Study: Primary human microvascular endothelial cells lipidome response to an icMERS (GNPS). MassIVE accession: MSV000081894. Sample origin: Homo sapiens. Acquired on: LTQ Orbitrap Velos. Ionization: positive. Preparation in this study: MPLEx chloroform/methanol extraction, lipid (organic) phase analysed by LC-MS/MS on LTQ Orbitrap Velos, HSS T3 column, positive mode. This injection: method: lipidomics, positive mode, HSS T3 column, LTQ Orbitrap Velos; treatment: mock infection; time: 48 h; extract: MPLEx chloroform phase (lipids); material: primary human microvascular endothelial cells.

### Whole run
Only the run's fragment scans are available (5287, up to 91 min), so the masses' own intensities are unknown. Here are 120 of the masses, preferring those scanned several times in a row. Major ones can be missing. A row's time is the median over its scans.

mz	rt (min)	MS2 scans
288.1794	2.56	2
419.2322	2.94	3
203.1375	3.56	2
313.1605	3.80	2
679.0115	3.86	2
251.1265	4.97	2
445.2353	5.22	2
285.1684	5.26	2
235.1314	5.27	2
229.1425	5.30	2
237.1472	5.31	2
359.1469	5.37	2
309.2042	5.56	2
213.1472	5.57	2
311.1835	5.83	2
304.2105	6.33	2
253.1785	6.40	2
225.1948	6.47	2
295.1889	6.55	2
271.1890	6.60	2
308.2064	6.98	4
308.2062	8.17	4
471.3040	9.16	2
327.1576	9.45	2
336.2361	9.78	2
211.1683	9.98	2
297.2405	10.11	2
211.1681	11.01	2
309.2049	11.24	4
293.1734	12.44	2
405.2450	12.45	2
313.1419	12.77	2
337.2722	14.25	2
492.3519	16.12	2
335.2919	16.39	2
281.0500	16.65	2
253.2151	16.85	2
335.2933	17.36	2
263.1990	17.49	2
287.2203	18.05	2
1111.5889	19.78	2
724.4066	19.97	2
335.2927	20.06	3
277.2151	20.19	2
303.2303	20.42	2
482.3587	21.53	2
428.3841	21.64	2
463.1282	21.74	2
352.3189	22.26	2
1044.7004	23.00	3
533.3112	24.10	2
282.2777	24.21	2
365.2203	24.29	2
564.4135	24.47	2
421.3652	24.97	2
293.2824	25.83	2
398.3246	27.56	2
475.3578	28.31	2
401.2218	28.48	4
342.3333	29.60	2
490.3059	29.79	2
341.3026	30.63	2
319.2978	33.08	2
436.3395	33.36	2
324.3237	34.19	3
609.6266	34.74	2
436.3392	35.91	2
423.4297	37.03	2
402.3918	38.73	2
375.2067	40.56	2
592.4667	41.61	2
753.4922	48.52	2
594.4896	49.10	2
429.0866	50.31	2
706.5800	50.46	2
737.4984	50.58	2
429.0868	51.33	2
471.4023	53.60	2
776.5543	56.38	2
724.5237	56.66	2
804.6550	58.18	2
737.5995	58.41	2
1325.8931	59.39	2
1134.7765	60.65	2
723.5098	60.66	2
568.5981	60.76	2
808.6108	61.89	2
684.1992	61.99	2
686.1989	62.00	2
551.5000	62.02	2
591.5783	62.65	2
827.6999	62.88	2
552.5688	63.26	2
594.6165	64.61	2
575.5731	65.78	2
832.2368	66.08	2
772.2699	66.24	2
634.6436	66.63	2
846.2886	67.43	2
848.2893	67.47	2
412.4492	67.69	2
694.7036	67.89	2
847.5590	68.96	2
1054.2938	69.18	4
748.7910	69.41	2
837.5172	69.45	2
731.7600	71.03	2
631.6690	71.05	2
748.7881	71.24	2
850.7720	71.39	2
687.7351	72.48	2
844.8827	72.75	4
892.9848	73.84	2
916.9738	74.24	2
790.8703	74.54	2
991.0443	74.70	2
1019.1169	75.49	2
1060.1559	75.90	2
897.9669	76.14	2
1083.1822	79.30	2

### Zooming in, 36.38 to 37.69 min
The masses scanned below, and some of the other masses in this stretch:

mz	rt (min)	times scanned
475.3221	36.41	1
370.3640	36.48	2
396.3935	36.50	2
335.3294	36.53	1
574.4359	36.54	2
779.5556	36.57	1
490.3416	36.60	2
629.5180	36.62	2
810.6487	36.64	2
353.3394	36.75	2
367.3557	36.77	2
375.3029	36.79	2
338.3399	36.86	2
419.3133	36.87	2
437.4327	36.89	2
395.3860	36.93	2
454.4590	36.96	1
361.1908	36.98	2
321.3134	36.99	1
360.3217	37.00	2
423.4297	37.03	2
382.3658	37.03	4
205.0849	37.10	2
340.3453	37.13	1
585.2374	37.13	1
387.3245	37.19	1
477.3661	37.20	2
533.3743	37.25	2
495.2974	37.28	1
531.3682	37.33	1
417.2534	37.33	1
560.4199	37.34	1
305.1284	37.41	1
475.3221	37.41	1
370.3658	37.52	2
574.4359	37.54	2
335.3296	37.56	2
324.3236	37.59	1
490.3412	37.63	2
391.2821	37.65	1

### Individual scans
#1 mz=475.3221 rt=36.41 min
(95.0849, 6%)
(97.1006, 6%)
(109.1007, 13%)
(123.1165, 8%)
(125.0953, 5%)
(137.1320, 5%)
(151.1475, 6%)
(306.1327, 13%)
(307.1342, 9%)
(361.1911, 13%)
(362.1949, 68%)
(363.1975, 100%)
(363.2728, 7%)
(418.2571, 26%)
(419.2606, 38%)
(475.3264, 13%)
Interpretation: Losses from the precursor: C4H8 to 419.2606. Fragments with one fitting formula: 151.1475 C11H19+, 123.1165 C9H15+, 109.1007 C8H13+, 97.1006 C7H13+, 95.0849 C7H11+.

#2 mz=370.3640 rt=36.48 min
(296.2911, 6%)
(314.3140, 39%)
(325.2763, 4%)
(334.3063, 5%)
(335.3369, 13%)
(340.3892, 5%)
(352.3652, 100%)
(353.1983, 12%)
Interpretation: Tentative composition C23H48NO2+. This scan alone may not settle the call. Some main peaks are unassigned, so the spectrum may be mixed.

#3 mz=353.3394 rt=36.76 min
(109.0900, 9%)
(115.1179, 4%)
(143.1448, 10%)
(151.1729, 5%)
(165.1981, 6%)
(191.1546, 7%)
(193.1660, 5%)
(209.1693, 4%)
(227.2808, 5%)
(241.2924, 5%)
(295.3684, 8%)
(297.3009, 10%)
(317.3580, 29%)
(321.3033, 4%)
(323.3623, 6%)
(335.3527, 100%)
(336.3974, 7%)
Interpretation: Ion formula C23H45O2+; adduct and structure open. This scan alone may not settle the call.

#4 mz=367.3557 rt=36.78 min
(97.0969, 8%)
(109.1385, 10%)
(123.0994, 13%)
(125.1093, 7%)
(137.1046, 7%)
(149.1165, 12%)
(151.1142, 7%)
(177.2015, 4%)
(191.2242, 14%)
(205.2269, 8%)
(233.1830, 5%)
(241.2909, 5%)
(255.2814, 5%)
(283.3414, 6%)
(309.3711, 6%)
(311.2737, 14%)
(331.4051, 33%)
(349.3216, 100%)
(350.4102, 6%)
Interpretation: Ion formula C24H47O2+; adduct and structure open. This scan alone may not settle the call. Some main peaks are unassigned, so the spectrum may be mixed.

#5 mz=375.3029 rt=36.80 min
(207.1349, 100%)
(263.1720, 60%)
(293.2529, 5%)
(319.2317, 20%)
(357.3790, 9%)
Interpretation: Tentative composition C28H39+. This scan alone may not settle the call. Some main peaks are unassigned, so the spectrum may be mixed.

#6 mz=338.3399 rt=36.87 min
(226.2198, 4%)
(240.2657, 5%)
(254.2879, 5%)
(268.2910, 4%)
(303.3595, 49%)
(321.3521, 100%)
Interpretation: Ion formula C22H44NO+; adduct and structure open. This scan alone may not settle the call. Some main peaks are unassigned, so the spectrum may be mixed.

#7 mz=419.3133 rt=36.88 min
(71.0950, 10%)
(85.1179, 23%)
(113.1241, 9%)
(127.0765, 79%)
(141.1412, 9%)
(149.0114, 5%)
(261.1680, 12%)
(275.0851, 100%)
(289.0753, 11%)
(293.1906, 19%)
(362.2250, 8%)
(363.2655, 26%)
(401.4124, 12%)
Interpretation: Tentative composition C26H43O4+. This scan alone may not settle the call. Some main peaks are unassigned, so the spectrum may be mixed.

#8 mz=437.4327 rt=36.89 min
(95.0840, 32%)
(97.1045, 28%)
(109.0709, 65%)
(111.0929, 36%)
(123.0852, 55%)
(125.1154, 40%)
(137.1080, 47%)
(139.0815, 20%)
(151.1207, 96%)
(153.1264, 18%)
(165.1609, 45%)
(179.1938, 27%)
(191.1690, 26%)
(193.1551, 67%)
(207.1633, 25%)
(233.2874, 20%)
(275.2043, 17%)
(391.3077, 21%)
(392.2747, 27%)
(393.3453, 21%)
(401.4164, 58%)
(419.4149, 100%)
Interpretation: Ion formula C29H57O2+; adduct and structure open. This scan alone may not settle the call. Some main peaks are unassigned, so the spectrum may be mixed.

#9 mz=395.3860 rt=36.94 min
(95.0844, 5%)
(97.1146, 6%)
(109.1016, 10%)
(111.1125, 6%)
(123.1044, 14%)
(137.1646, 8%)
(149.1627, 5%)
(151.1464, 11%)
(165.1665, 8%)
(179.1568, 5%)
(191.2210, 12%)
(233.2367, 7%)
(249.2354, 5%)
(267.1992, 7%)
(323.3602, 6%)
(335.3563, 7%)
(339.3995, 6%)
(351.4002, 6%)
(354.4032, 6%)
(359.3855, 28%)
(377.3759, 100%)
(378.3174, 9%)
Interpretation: Likely formula C26H50O2 ([M+H]+, ion C26H51O2+). Confidence 0.83.
Peak formulas, by exact mass: 377.3759 C26H49O+; 109.1016 C8H13+; 95.0844 C7H11+

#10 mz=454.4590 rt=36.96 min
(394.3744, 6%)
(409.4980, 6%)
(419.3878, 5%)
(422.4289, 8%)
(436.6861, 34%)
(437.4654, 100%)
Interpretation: Tentative composition C29H60NO2+. This ion alone may not settle the call. Some main peaks are unassigned, so the spectrum may be mixed.

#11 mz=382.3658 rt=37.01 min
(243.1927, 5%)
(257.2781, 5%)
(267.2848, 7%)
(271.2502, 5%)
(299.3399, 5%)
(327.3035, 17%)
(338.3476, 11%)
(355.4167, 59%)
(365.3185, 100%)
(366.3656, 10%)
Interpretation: Ion formula C24H48NO2+; adduct and structure open. This scan alone may not settle the call. Some main peaks are unassigned, so the spectrum may be mixed.

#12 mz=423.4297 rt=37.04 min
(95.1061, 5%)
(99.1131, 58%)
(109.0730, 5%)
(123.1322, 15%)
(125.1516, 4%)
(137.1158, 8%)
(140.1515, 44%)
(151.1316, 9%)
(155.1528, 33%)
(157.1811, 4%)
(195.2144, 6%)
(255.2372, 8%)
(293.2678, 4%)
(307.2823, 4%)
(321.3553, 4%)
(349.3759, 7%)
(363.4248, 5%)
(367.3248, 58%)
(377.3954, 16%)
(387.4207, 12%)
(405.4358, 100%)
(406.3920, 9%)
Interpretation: Tentative composition C27H55N2O+. This scan alone may not settle the call. Some main peaks are unassigned, so the spectrum may be mixed.

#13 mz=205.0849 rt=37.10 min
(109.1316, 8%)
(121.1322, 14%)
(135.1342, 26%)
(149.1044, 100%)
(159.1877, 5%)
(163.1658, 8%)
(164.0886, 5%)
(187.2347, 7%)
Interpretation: Ion formula C12H13O3+; adduct and structure open. This scan alone may not settle the call. Some main peaks are unassigned, so the spectrum may be mixed.

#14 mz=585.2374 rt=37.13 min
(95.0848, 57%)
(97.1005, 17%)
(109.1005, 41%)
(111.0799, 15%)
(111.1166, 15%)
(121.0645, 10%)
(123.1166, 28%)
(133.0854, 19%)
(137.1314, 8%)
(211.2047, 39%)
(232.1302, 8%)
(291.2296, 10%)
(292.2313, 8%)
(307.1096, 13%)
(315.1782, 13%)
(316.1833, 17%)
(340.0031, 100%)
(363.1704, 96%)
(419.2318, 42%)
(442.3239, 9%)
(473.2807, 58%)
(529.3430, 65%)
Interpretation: Fragments with one fitting formula: 137.1314 C10H17+, 133.0854 C6H13O3+, 123.1166 C9H15+, 121.0645 C8H9O+, 111.1166 C8H15+, 111.0799 C7H11O+, 109.1005 C8H13+, 97.1005 C7H13+, 95.0848 C7H11+. Commonly read as 133.0854 (polyethylene glycol unit), though other structures fit.

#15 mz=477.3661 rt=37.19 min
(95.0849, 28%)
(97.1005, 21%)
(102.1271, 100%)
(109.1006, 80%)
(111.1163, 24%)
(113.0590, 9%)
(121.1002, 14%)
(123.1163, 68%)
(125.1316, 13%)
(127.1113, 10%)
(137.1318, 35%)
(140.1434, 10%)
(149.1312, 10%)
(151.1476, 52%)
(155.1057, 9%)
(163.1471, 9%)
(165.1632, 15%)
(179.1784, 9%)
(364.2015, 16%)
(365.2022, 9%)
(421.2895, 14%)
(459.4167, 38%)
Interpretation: Candidate ion formulas, none certain: C28H49N2O4+ 0.66. The first would be C28H48N2O4 as [M+H]+. If C28H49N2O4+: fragments: 179.1784 C13H23+, 165.1632 C12H21+, 163.1471 C12H19+, 155.1057 C9H15O2+, 151.1476 C11H19+, 149.1312 C11H17+, 140.1434 C9H18N+, 137.1318 C10H17+, 127.1113 C8H15O+, 125.1316 C9H17+, 123.1163 C9H15+, 121.1002 C9H13+, 113.0590 C6H9O2+, 111.1163 C8H15+, 109.1006 C8H13+, 102.1271 C6H16N+, 97.1005 C7H13+, 95.0849 C7H11+.

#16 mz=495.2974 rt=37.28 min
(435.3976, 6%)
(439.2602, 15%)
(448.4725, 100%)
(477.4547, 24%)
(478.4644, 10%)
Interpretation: Tentative composition C33H39N2O2+.

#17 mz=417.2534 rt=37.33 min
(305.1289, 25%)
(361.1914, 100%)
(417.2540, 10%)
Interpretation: Likely formula C25H37O3P ([M+H]+, ion C25H38O3P+). Confidence 0.88. Class: Benzene and substituted derivatives.
Chance of each structure for C25H37O3P [M+H]+: CC(C)(C)c1ccc(OP(C)(=O)Oc2ccc(C(C)(C)C)cc2C(C)(C)C)cc1 (in silico) (0.08); Cc1ccc(OP(O)Oc2ccc(C(C)(C)C)cc2C(C)(C)C)c(C(C)(C)C)c1 (0.05); Cc1cc(C(C)(C)C)ccc1OP(O)Oc1ccc(C(C)(C)C)cc1C(C)(C)C (0.04); none of these (0.83)
Peak formulas, by exact mass: 417.2540 C25H38O3P+ (precursor); 361.1914 C21H30O3P+; 305.1289 C17H22O3P+

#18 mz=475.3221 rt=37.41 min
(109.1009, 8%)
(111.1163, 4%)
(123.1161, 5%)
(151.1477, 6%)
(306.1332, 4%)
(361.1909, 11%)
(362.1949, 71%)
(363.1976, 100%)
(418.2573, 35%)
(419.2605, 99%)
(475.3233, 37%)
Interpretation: Losses from the precursor: C4H8 to 419.2605. Fragments with one fitting formula: 151.1477 C11H19+, 123.1161 C9H15+, 109.1009 C8H13+.

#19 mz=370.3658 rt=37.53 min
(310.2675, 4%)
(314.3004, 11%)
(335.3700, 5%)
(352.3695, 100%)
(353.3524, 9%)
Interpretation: Tentative composition C23H48NO2+. This scan alone may not settle the call. Some main peaks are unassigned, so the spectrum may be mixed.

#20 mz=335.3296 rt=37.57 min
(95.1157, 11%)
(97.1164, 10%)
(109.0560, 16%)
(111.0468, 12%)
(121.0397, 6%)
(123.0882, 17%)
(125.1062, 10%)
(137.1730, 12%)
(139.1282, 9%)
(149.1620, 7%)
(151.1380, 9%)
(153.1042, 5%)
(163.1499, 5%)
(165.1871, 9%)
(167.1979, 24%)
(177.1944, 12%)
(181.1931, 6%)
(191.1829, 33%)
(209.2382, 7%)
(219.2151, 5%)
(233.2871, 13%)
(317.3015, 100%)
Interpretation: Ion formula C23H43O+; adduct and structure open. This scan alone may not settle the call. Some main peaks are unassigned, so the spectrum may be mixed.

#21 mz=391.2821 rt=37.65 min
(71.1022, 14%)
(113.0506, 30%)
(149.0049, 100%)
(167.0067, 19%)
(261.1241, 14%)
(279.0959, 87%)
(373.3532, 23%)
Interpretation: Tentative composition C24H39O4+. This scan alone may not settle the call. Some main peaks are unassigned, so the spectrum may be mixed.

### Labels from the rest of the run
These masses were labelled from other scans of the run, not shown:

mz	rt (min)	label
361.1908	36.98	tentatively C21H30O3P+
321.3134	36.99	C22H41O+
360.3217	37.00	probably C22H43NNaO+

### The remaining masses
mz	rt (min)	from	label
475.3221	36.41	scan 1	unknown
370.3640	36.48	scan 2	tentatively C23H48NO2+ (the spectrum may be mixed)
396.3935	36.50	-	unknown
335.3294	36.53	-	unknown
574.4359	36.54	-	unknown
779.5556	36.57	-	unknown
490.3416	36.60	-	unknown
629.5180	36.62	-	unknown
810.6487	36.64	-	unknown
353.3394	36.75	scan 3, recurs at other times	probably C23H45O2+ (perhaps background, or a peak's tail)
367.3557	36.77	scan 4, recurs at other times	probably C24H47O2+ (the spectrum may be mixed) (perhaps background, or a peak's tail)
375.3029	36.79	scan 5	tentatively C28H39+ (the spectrum may be mixed)
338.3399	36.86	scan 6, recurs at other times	probably C22H44NO+ (the spectrum may be mixed) (perhaps background, or a peak's tail)
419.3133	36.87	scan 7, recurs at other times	tentatively C26H43O4+ (the spectrum may be mixed) (perhaps background, or a peak's tail)
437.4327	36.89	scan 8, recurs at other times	probably C29H57O2+ (the spectrum may be mixed) (perhaps background, or a peak's tail)
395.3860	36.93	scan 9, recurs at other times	probably C26H50O2 [M+H]+ (perhaps background, or a peak's tail)
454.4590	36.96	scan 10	tentatively C29H60NO2+ (the spectrum may be mixed)
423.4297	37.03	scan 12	tentatively C27H55N2O+ (the spectrum may be mixed)
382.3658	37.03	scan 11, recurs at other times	probably C24H48NO2+ (the spectrum may be mixed) (perhaps background, or a peak's tail)
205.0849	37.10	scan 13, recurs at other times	probably C12H13O3+ (the spectrum may be mixed) (perhaps background, or a peak's tail)
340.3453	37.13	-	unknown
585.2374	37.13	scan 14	unknown
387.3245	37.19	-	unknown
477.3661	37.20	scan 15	unknown
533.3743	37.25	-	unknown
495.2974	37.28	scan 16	tentatively C33H39N2O2+
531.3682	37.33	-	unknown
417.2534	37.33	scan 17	probably C25H37O3P [M+H]+
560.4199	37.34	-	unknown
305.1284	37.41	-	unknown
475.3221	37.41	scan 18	unknown
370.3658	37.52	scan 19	tentatively C23H48NO2+ (the spectrum may be mixed)
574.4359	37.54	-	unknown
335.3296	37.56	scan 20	probably C23H43O+ (the spectrum may be mixed)
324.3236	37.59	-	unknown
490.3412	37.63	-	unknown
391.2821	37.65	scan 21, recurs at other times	tentatively C24H39O4+ (the spectrum may be mixed) (perhaps background, or a peak's tail)